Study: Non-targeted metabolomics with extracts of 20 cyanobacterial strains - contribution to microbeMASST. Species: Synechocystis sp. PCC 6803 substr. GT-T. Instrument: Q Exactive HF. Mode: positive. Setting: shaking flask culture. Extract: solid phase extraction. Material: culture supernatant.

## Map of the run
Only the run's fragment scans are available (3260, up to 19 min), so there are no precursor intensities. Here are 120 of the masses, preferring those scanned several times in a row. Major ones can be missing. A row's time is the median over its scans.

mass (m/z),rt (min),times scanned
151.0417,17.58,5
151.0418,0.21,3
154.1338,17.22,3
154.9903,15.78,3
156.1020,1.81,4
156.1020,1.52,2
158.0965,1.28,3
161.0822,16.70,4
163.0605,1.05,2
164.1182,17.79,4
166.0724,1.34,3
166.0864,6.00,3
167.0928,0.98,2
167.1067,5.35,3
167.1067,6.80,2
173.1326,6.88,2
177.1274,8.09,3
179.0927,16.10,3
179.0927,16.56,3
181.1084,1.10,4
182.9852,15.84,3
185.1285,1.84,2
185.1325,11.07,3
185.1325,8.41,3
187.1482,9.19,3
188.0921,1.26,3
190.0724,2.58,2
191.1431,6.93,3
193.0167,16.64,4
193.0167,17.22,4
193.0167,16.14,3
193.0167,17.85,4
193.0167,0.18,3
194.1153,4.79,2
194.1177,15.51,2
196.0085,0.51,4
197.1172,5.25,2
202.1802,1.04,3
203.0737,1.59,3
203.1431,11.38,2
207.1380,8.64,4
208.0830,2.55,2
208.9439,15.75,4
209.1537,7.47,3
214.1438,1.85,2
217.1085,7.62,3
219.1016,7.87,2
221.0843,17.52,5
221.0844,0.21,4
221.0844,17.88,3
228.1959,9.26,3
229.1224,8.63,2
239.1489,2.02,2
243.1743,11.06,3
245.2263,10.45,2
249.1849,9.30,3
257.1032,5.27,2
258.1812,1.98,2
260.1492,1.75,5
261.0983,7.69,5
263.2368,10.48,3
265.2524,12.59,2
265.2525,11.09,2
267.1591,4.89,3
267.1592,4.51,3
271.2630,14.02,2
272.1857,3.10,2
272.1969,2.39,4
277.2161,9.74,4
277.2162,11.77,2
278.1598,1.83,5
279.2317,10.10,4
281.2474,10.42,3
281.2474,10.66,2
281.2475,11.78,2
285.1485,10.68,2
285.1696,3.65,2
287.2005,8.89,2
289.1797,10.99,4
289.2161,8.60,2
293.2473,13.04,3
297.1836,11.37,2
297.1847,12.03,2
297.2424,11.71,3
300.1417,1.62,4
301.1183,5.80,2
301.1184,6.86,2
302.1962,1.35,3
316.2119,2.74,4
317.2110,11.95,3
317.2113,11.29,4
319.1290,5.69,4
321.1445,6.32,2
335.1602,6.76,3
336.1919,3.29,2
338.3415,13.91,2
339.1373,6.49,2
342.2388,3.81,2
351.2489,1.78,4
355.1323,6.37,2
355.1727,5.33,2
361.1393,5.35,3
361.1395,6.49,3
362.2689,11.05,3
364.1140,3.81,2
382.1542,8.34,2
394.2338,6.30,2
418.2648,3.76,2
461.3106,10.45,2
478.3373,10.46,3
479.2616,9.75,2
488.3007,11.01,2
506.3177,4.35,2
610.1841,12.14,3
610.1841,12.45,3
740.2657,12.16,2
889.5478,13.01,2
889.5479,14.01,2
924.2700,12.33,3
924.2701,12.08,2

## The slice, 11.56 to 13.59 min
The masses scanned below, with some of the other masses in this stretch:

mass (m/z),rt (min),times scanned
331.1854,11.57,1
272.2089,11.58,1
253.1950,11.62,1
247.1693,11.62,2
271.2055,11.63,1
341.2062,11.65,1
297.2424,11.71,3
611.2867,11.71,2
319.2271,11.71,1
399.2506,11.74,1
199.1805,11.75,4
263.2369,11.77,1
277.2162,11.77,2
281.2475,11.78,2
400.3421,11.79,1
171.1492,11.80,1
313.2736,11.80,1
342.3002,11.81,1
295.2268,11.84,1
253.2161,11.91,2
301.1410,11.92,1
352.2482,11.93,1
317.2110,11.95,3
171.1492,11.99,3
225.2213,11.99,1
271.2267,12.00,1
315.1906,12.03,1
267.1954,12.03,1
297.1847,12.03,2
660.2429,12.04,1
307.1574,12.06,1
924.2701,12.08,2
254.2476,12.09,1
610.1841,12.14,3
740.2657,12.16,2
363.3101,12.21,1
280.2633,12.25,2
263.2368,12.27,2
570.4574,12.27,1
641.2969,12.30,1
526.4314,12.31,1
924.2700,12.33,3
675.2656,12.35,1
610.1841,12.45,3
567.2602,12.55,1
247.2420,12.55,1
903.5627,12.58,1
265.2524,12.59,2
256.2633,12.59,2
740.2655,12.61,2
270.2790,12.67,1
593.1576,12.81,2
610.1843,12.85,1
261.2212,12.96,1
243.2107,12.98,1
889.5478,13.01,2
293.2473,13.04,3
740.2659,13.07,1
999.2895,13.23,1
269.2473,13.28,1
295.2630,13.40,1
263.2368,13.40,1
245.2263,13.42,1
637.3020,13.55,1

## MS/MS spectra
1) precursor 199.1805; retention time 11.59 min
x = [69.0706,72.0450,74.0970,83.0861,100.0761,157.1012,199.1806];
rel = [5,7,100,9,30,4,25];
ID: Ion C11H23N2O+, likely [M+H]+ of C11H22N2O; structure open. (p = 0.96).
Assigned peaks: m/z 199.1806 C11H23N2O+ (precursor); m/z 100.0761 C5H10NO+ (loss of C6H13N); m/z 83.0861 C6H11+; m/z 74.0970 C4H12N+; m/z 72.0450 C3H6NO+; m/z 69.0706 C5H9+
Structure candidates for C11H22N2O [M+H]+, most likely first: 0.20 3-cyclohexyl-1,1-diethylurea, CCN(CC)C(=O)NC1CCCCC1; 0.80 something else

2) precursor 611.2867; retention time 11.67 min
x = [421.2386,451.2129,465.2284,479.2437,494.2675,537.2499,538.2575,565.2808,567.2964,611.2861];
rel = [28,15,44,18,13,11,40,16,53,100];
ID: Ion C35H39N4O6+, likely [M+H]+ of C35H38N4O6; structure open. (p = 0.97).
Assigned peaks: m/z 611.2861 C35H39N4O6+ (precursor); m/z 567.2964 C34H39N4O4+ (loss of CO2); m/z 565.2808 C34H37N4O4+ (loss of CH2O2); m/z 538.2575 C32H34N4O4+•; m/z 537.2499 C32H33N4O4+ (loss of C3H6O2); m/z 479.2437 C29H35O6+
Structure candidates for C35H38N4O6 [M+H]+, most likely first: 0.06 CCC1=C(C)C2=NC1=CC1=NC(=C(CC(=O)OC)C3=NC(=CC4=NC(=C2)C(CC)=C4C)C(C)C3CCC(=O)O)C(C(=O)O)=C1C (in silico); 0.06 CCC1c2cc3[nH]c4c(c3C)C(=O)C(C(=O)O)c4c3nc(cc4[nH]c(cc(n2)C1C)c(C(C)=O)c4C)C(C)C3CCC(=O)OC; 0.88 something else

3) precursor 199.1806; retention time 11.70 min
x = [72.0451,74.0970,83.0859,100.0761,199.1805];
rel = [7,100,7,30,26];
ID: Ion C11H23N2O+, likely [M+H]+ of C11H22N2O; structure open. (p = 0.96).
Assigned peaks: m/z 199.1805 C11H23N2O+ (precursor); m/z 100.0761 C5H10NO+ (loss of C6H13N); m/z 83.0859 C6H11+; m/z 74.0970 C4H12N+; m/z 72.0451 C3H6NO+
Structure candidates for C11H22N2O [M+H]+, most likely first: 0.20 3-cyclohexyl-1,1-diethylurea, CCN(CC)C(=O)NC1CCCCC1; 0.80 something else

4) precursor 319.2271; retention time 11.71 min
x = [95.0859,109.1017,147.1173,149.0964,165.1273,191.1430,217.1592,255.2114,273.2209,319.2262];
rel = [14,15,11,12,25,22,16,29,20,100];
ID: Ion C20H31O3+, likely [M+H]+ of C20H30O3; structure open. (p = 0.90).
Assigned peaks: m/z 319.2262 C20H31O3+ (precursor); m/z 255.2114 C19H27+ (loss of CH2O2 + H2O); m/z 217.1592 C15H21O+; m/z 191.1430 C13H19O+; m/z 165.1273 C11H17O+; m/z 149.0964 C10H13O+; m/z 147.1173 C11H15+; m/z 109.1017 C8H13+; m/z 95.0859 C7H11+

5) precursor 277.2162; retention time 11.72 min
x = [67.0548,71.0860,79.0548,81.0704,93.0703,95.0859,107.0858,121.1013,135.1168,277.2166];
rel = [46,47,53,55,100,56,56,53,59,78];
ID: C18H30O3, seen as [M+H-H2O]+: FA 18:3;O. The places of the oxygens and of any double bond are not determined.
Assigned peaks: m/z 277.2166 C18H29O2+ (precursor); m/z 135.1168 C10H15+; m/z 121.1013 C9H13+; m/z 107.0858 C8H11+; m/z 95.0859 C7H11+; m/z 93.0703 C7H9+; m/z 81.0704 C6H9+; m/z 79.0548 C6H7+; m/z 71.0860 C5H11+; m/z 67.0548 C5H7+

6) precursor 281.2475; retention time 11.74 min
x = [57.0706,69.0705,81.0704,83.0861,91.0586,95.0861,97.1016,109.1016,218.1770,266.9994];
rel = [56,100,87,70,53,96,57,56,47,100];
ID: Composition C18H33O2+; not identified further. (p = 1.00). Likely class: Fatty Acyls.
Assigned peaks: m/z 109.1016 C8H13+; m/z 97.1016 C7H13+; m/z 95.0861 C7H11+; m/z 83.0861 C6H11+; m/z 81.0704 C6H9+; m/z 69.0705 C5H9+; m/z 57.0706 C4H9+

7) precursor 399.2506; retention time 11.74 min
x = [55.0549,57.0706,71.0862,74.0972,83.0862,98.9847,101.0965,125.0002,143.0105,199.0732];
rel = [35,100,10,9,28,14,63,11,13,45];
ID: Putatively Tri(butoxyethyl)phosphate (C18H39O7P, [M+H]+): CCCCOCCOP(=O)(OCCOCCCC)OCCOCCCC.
Assigned peaks: m/z 199.0732 C6H16O5P+; m/z 143.0105 C2H8O5P+; m/z 125.0002 C2H6O4P+; m/z 101.0965 C6H13O+; m/z 98.9847 H4O4P+; m/z 83.0862 C6H11+; m/z 57.0706 C4H9+; m/z 55.0549 C4H7+

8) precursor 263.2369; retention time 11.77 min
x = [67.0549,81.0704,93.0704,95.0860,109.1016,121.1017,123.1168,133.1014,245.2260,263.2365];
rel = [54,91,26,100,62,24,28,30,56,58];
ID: Composition C18H31O+; not identified further. (p = 1.00). Likely class: Fatty Acyls.
Assigned peaks: m/z 263.2365 C18H31O+ (precursor); m/z 245.2260 C18H29+ (loss of H2O); m/z 133.1014 C10H13+; m/z 123.1168 C9H15+; m/z 121.1017 C9H13+; m/z 109.1016 C8H13+; m/z 95.0860 C7H11+; m/z 93.0704 C7H9+; m/z 81.0704 C6H9+; m/z 67.0549 C5H7+

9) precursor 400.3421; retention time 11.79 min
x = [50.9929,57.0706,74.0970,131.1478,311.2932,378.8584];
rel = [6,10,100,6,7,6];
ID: Composition C23H46NO4+; not identified further. (p = 0.99).
Assigned peaks: m/z 74.0970 C4H12N+; m/z 57.0706 C4H9+

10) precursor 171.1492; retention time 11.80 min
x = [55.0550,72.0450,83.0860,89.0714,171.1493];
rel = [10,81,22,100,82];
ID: Ion C9H19N2O+, likely [M+H]+ of C9H18N2O; structure open. (p = 0.90).
Assigned peaks: m/z 171.1493 C9H19N2O+ (precursor); m/z 89.0714 C3H9N2O+ (loss of C6H10); m/z 83.0860 C6H11+ (loss of C3H8N2O); m/z 72.0450 C3H6NO+ (loss of C6H13N); m/z 55.0550 C4H7+
Structure candidates for C9H18N2O [M+H]+, most likely first: 0.28 3-Cyclohexyl-1,1-dimethylurea, CN(C)C(=O)NC1CCCCC1; 0.72 something else

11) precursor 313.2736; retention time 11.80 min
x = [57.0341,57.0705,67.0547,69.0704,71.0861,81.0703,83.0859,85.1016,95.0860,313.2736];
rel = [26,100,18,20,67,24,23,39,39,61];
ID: Composition C19H37O3+; not identified further. (p = 1.00).
Assigned peaks: m/z 313.2736 C19H37O3+ (precursor); m/z 95.0860 C7H11+; m/z 85.1016 C6H13+; m/z 83.0859 C6H11+; m/z 81.0703 C6H9+; m/z 71.0861 C5H11+; m/z 69.0704 C5H9+; m/z 67.0547 C5H7+; m/z 57.0705 C4H9+; m/z 57.0341 C3H5O+

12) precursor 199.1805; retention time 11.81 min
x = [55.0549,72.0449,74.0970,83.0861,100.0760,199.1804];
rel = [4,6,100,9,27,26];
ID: Ion C11H23N2O+, likely [M+H]+ of C11H22N2O; structure open. (p = 0.96).
Assigned peaks: m/z 199.1804 C11H23N2O+ (precursor); m/z 100.0760 C5H10NO+ (loss of C6H13N); m/z 83.0861 C6H11+; m/z 74.0970 C4H12N+; m/z 72.0449 C3H6NO+; m/z 55.0549 C4H7+
Structure candidates for C11H22N2O [M+H]+, most likely first: 0.20 3-cyclohexyl-1,1-diethylurea, CCN(CC)C(=O)NC1CCCCC1; 0.80 something else

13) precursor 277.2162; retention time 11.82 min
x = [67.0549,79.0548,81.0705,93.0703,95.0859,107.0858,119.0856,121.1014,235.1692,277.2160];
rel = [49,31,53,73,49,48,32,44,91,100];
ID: Composition C18H29O2+; not identified further. (p = 1.00).
Assigned peaks: m/z 277.2160 C18H29O2+ (precursor); m/z 235.1692 C15H23O2+ (loss of C3H6); m/z 121.1014 C9H13+; m/z 119.0856 C9H11+; m/z 107.0858 C8H11+; m/z 95.0859 C7H11+; m/z 93.0703 C7H9+; m/z 81.0705 C6H9+; m/z 79.0548 C6H7+; m/z 67.0549 C5H7+

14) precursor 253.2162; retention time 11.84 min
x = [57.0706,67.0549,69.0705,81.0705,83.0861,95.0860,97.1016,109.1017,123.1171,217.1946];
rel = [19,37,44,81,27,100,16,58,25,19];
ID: Composition C16H29O2+; not identified further. (p = 1.00).
Assigned peaks: m/z 123.1171 C9H15+; m/z 109.1017 C8H13+; m/z 97.1016 C7H13+; m/z 95.0860 C7H11+; m/z 83.0861 C6H11+; m/z 81.0705 C6H9+; m/z 69.0705 C5H9+; m/z 67.0549 C5H7+; m/z 57.0706 C4H9+

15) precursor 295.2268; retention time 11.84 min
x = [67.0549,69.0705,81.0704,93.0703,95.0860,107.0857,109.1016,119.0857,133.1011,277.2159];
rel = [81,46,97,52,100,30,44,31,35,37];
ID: Elutes with scan 5, and the two masses fit one molecule, C18H30O3, as [M+H-H2O]+ there and [M+H]+ here. So this ion is probably C18H31O3+.
Assigned peaks: m/z 133.1011 C10H13+; m/z 119.0857 C9H11+; m/z 109.1016 C8H13+; m/z 107.0857 C8H11+; m/z 95.0860 C7H11+; m/z 93.0703 C7H9+; m/z 81.0704 C6H9+; m/z 69.0705 C5H9+; m/z 67.0549 C5H7+

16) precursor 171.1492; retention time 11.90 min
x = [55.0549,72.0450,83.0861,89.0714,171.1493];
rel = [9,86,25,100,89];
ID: Ion C9H19N2O+, likely [M+H]+ of C9H18N2O; structure open. (p = 0.91).
Assigned peaks: m/z 171.1493 C9H19N2O+ (precursor); m/z 89.0714 C3H9N2O+ (loss of C6H10); m/z 83.0861 C6H11+ (loss of C3H8N2O); m/z 72.0450 C3H6NO+ (loss of C6H13N); m/z 55.0549 C4H7+
Structure candidates for C9H18N2O [M+H]+, most likely first: 0.28 3-Cyclohexyl-1,1-dimethylurea, CN(C)C(=O)NC1CCCCC1; 0.72 something else

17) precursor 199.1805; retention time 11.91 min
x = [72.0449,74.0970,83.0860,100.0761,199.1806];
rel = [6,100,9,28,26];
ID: Ion C11H23N2O+, likely [M+H]+ of C11H22N2O; structure open. (p = 0.96).
Assigned peaks: m/z 199.1806 C11H23N2O+ (precursor); m/z 100.0761 C5H10NO+ (loss of C6H13N); m/z 83.0860 C6H11+; m/z 74.0970 C4H12N+; m/z 72.0449 C3H6NO+
Structure candidates for C11H22N2O [M+H]+, most likely first: 0.20 3-cyclohexyl-1,1-diethylurea, CCN(CC)C(=O)NC1CCCCC1; 0.80 something else

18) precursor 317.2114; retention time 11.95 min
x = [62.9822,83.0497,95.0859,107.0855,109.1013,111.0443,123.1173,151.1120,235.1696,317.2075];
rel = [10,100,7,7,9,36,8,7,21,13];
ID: Composition C20H29O3+; not identified further. (p = 0.99).
Assigned peaks: m/z 235.1696 C15H23O2+ (loss of C5H6O); m/z 151.1120 C10H15O+; m/z 123.1173 C9H15+; m/z 111.0443 C6H7O2+; m/z 109.1013 C8H13+; m/z 107.0855 C8H11+; m/z 95.0859 C7H11+; m/z 83.0497 C5H7O+
Structure candidates for C20H28O3 [M+H]+, most likely first: 0.09 CC(C=CC=C(C)CC(=O)C1=C(C)CCCC1(C)C)=CC(=O)O; 0.04 CC(C)=CCCC(C)c1ccc(C)c(OC(=O)C=C(C)C)c1O; 0.04 CC(C)=CC(=O)OC1CCC(C)C2(C)CC(=C(C)C)C(=O)C=C12; 0.83 something else

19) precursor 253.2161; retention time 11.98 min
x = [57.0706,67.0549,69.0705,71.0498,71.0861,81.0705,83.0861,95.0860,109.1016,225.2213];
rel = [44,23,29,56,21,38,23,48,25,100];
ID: Composition C16H29O2+; not identified further. (p = 1.00).
Assigned peaks: m/z 225.2213 C15H29O+ (loss of CO); m/z 109.1016 C8H13+; m/z 95.0860 C7H11+; m/z 83.0861 C6H11+; m/z 81.0705 C6H9+; m/z 71.0861 C5H11+; m/z 71.0498 C4H7O+; m/z 69.0705 C5H9+; m/z 67.0549 C5H7+; m/z 57.0706 C4H9+

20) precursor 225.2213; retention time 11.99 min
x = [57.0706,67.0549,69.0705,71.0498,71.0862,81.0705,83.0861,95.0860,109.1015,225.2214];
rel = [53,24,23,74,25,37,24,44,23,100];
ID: Composition C15H29O+; not identified further. (p = 1.00).
Assigned peaks: m/z 225.2214 C15H29O+ (precursor); m/z 109.1015 C8H13+; m/z 95.0860 C7H11+; m/z 83.0861 C6H11+; m/z 81.0705 C6H9+; m/z 71.0862 C5H11+; m/z 71.0498 C4H7O+; m/z 69.0705 C5H9+; m/z 67.0549 C5H7+; m/z 57.0706 C4H9+
Structure candidates, most likely first: 0.08 pentadec-2-en-4-one, CC=CC(=O)CCCCCCCCCCC as [M+H]+; 0.04 2-hydroxypentadecan-4-one, CCCCCCCCCCCC(=O)CC(C)O as [M+H-H2O]+; 0.03 1-hydroxypentadecan-4-one, CCCCCCCCCCCC(=O)CCCO as [M+H-H2O]+; 0.03 pentadec-3-en-2-one, CCCCCCCCCCCC=CC(C)=O as [M+H]+; 0.82 something else

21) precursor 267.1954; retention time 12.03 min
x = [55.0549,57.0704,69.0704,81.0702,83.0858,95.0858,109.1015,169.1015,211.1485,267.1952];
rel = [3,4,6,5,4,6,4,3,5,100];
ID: Best ion formula, uncertain: C16H27O3+. (p = 0.90).
Assigned peaks: m/z 267.1952 C16H27O3+ (precursor); m/z 169.1015 C13H13+; m/z 109.1015 C8H13+; m/z 95.0858 C7H11+; m/z 83.0858 C6H11+; m/z 81.0702 C6H9+; m/z 69.0704 C5H9+; m/z 57.0704 C4H9+; m/z 55.0549 C4H7+

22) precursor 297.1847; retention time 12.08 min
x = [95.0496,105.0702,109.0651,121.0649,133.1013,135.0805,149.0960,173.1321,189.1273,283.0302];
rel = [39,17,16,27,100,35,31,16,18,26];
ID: Composition C20H25O2+; not identified further. (p = 0.99).
Assigned peaks: m/z 189.1273 C13H17O+; m/z 173.1321 C13H17+; m/z 149.0960 C10H13O+; m/z 135.0805 C9H11O+; m/z 133.1013 C10H13+; m/z 121.0649 C8H9O+; m/z 109.0651 C7H9O+; m/z 105.0702 C8H9+; m/z 95.0496 C6H7O+

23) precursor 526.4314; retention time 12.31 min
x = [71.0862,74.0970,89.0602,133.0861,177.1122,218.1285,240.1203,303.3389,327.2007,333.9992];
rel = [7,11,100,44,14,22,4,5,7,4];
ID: Ion C27H60NO8+, likely [M+NH4]+ of C27H56O8; structure open. (p = 0.94).
Assigned peaks: m/z 71.0862 C5H11+
Structure candidates for C27H56O8 [M+NH4]+, most likely first: 0.19 CCCCCCCCCCCCCOCCOCCOCCOCCOCCOCCOCCO; 0.10 CCCCCCCCCCCC(C)OCCOCCOCCOCCOCCOCCOCCO (in silico); 0.71 something else

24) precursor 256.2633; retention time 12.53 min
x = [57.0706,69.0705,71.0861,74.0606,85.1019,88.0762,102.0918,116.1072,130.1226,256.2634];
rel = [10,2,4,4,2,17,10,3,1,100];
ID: C16H33NO, seen as [M+H]+. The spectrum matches Palmitamide, CCCCCCCCCCCCCCCC(N)=O (MSI level 2). The spectrum does not place double bonds or branches.
Assigned peaks: m/z 256.2634 C16H34NO+ (precursor); m/z 130.1226 C7H16NO+; m/z 116.1072 C6H14NO+; m/z 102.0918 C5H12NO+; m/z 88.0762 C4H10NO+; m/z 85.1019 C6H13+; m/z 74.0606 C3H8NO+; m/z 71.0861 C5H11+; m/z 69.0705 C5H9+; m/z 57.0706 C4H9+

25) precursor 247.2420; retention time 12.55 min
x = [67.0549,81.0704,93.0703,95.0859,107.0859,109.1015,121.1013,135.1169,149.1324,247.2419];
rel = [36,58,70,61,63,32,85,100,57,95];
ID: Composition C18H31+; not identified further. (p = 1.00).
Assigned peaks: m/z 247.2419 C18H31+ (precursor); m/z 149.1324 C11H17+ (loss of C7H14); m/z 135.1169 C10H15+; m/z 121.1013 C9H13+; m/z 109.1015 C8H13+; m/z 107.0859 C8H11+; m/z 95.0859 C7H11+; m/z 93.0703 C7H9+; m/z 81.0704 C6H9+; m/z 67.0549 C5H7+

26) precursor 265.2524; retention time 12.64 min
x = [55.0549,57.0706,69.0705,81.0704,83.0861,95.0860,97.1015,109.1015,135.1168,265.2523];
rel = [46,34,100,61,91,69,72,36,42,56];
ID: Composition C18H33O+; not identified further. (p = 1.00).
Assigned peaks: m/z 265.2523 C18H33O+ (precursor); m/z 135.1168 C10H15+; m/z 109.1015 C8H13+; m/z 97.1015 C7H13+; m/z 95.0860 C7H11+; m/z 83.0861 C6H11+; m/z 81.0704 C6H9+; m/z 69.0705 C5H9+; m/z 57.0706 C4H9+; m/z 55.0549 C4H7+

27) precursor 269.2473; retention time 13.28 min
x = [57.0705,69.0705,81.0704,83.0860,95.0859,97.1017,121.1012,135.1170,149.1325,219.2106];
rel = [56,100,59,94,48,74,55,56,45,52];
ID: Composition C17H33O2+; not identified further. (p = 1.00).
Assigned peaks: m/z 219.2106 C16H27+; m/z 135.1170 C10H15+; m/z 121.1012 C9H13+; m/z 97.1017 C7H13+; m/z 95.0859 C7H11+; m/z 83.0860 C6H11+; m/z 81.0704 C6H9+; m/z 69.0705 C5H9+; m/z 57.0705 C4H9+
Structure candidates for C17H34O3 [M+H-H2O]+, most likely first: 0.07 methyl 7-hydroxyhexadecanoate, CCCCCCCCCC(O)CCCCCC(=O)OC; 0.07 methyl 10-hydroxyhexadecanoate, CCCCCCC(O)CCCCCCCCC(=O)OC; 0.06 methyl 8-hydroxyhexadecanoate, CCCCCCCCC(O)CCCCCCC(=O)OC; 0.05 methyl 6-hydroxyhexadecanoate, CCCCCCCCCCC(O)CCCCC(=O)OC; 0.03 methyl 9-hydroxyhexadecanoate, CCCCCCCC(O)CCCCCCCC(=O)OC; 0.72 something else

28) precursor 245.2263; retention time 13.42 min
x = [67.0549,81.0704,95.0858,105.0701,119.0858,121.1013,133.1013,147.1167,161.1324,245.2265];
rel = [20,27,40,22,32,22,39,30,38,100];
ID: Composition C18H29+; not identified further. (p = 1.00).
Assigned peaks: m/z 245.2265 C18H29+ (precursor); m/z 161.1324 C12H17+ (loss of C6H12); m/z 147.1167 C11H15+ (loss of C7H14); m/z 133.1013 C10H13+; m/z 121.1013 C9H13+; m/z 119.0858 C9H11+; m/z 105.0701 C8H9+; m/z 95.0858 C7H11+; m/z 81.0704 C6H9+; m/z 67.0549 C5H7+

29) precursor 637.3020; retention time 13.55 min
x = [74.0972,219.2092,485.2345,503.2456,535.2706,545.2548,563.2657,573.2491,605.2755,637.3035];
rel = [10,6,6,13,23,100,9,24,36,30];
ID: Ion C37H41N4O6+, likely [M+H]+ of C37H40N4O6; structure open. (p = 0.97). Likely class: Tetrapyrroles and derivatives.
Assigned peaks: m/z 637.3035 C37H41N4O6+ (precursor); m/z 605.2755 C36H37N4O5+ (loss of CH4O); m/z 563.2657 C34H35N4O4+ (loss of C3H6O2); m/z 545.2548 C34H33N4O3+ (loss of C3H8O3); m/z 535.2706 C33H35N4O3+; m/z 74.0972 C4H12N+
Structure candidates for C37H40N4O6 [M+H]+, most likely first: 0.26 C=Cc1c(C)c2cc3nc(c(CC(=O)OC)c4nc(cc5[nH]c(cc1[nH]2)c(C)c5CC)C(C)=C4C(=O)OC)C(=CCC(=O)OC)C3C; 0.03 C=Cc1c(C)c2cc3nc(c(CCC(=O)OC)c4nc(cc5[nH]c(cc1[nH]2)c(C)c5CC)C(C)=C4C(=O)OC)C(CCC(=O)O)=C3C; 0.71 something else

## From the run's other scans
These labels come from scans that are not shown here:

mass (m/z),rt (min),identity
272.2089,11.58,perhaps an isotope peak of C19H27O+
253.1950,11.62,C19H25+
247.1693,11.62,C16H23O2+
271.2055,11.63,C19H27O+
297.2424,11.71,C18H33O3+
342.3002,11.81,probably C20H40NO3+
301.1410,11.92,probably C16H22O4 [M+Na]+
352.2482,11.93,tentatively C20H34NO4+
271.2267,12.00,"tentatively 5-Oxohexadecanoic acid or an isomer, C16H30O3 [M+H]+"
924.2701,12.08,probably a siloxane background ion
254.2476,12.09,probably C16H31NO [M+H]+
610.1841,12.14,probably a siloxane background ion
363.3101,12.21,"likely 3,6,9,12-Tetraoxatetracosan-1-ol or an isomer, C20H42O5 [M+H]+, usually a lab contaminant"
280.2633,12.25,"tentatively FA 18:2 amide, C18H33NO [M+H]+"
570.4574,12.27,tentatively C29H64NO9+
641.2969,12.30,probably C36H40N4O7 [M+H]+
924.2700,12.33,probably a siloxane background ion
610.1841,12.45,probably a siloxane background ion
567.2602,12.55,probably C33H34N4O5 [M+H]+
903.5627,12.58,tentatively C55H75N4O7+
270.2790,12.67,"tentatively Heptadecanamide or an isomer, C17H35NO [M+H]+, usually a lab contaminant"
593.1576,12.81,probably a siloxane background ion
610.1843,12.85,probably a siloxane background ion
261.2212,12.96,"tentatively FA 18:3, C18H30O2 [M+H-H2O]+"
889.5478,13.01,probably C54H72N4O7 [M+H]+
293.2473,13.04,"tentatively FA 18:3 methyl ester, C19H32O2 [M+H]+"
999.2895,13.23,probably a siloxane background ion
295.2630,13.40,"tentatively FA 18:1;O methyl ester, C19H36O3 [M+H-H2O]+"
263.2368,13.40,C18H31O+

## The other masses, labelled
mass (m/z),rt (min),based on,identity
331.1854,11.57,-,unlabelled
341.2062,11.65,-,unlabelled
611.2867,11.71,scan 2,probably C35H38N4O6 [M+H]+
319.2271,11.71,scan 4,probably C20H30O3 [M+H]+
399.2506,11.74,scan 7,"putatively Tri(butoxyethyl)phosphate, C18H39O7P [M+H]+, usually a lab contaminant"
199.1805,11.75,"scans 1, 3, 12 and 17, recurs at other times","probably C11H22N2O [M+H]+ (perhaps background, or a peak's tail)"
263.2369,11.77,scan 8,C18H31O+
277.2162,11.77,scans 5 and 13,"putatively FA 18:3;O, C18H30O3 [M+H-H2O]+"
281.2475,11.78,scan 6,C18H33O2+
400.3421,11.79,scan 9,C23H46NO4+
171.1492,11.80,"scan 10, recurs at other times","probably C9H18N2O [M+H]+ (perhaps background, or a peak's tail)"
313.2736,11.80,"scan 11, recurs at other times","C19H37O3+ (perhaps background, or a peak's tail)"
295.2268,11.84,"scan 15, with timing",probably [M+H]+ of the molecule that gives 277.2162 (putatively FA 18:3;O)
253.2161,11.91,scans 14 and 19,C16H29O2+
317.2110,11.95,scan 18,C20H29O3+
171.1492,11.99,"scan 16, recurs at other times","probably C9H18N2O [M+H]+ (perhaps background, or a peak's tail)"
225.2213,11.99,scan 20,C15H29O+
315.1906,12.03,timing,probably [M+2Na-H]+ of the molecule that gives 271.2267 (tentatively 5-Oxohexadecanoic acid or an isomer)
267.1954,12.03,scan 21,tentatively C16H27O3+
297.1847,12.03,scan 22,C20H25O2+
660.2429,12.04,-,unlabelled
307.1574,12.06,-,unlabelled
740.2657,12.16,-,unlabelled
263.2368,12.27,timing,probably [M+H-NH3]+ of the molecule that gives 280.2633 (tentatively FA 18:2 amide)
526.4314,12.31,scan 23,probably C27H56O8 [M+NH4]+
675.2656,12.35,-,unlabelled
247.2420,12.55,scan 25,C18H31+
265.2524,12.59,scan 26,C18H33O+
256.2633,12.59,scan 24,"putatively Palmitamide or an isomer, C16H33NO [M+H]+, usually a lab contaminant"
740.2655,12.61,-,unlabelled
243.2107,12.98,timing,probably [M+H-2H2O]+ of the molecule that gives 261.2212 (tentatively FA 18:3)
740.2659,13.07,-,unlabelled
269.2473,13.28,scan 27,C17H33O2+
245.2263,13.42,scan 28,C18H29+
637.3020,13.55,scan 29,probably C37H40N4O6 [M+H]+

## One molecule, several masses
- At 11.77 min, 2 masses probably come from one molecule, putatively FA 18:3;O (C18H30O3): 277.2162 [M+H-H2O]+ and 295.2268 [M+H]+.
- At 12.00 min, 2 masses probably come from one molecule, tentatively 5-Oxohexadecanoic acid or an isomer (C16H30O3): 271.2267 [M+H]+ and 315.1906 [M+2Na-H]+.
- At 12.25 min, 2 masses probably come from one molecule, tentatively FA 18:2 amide (C18H33NO): 280.2633 [M+H]+ and 263.2368 [M+H-NH3]+.
- At 12.96 min, 2 masses probably come from one molecule, tentatively FA 18:3 (C18H30O2): 261.2212 [M+H-H2O]+ and 243.2107 [M+H-2H2O]+.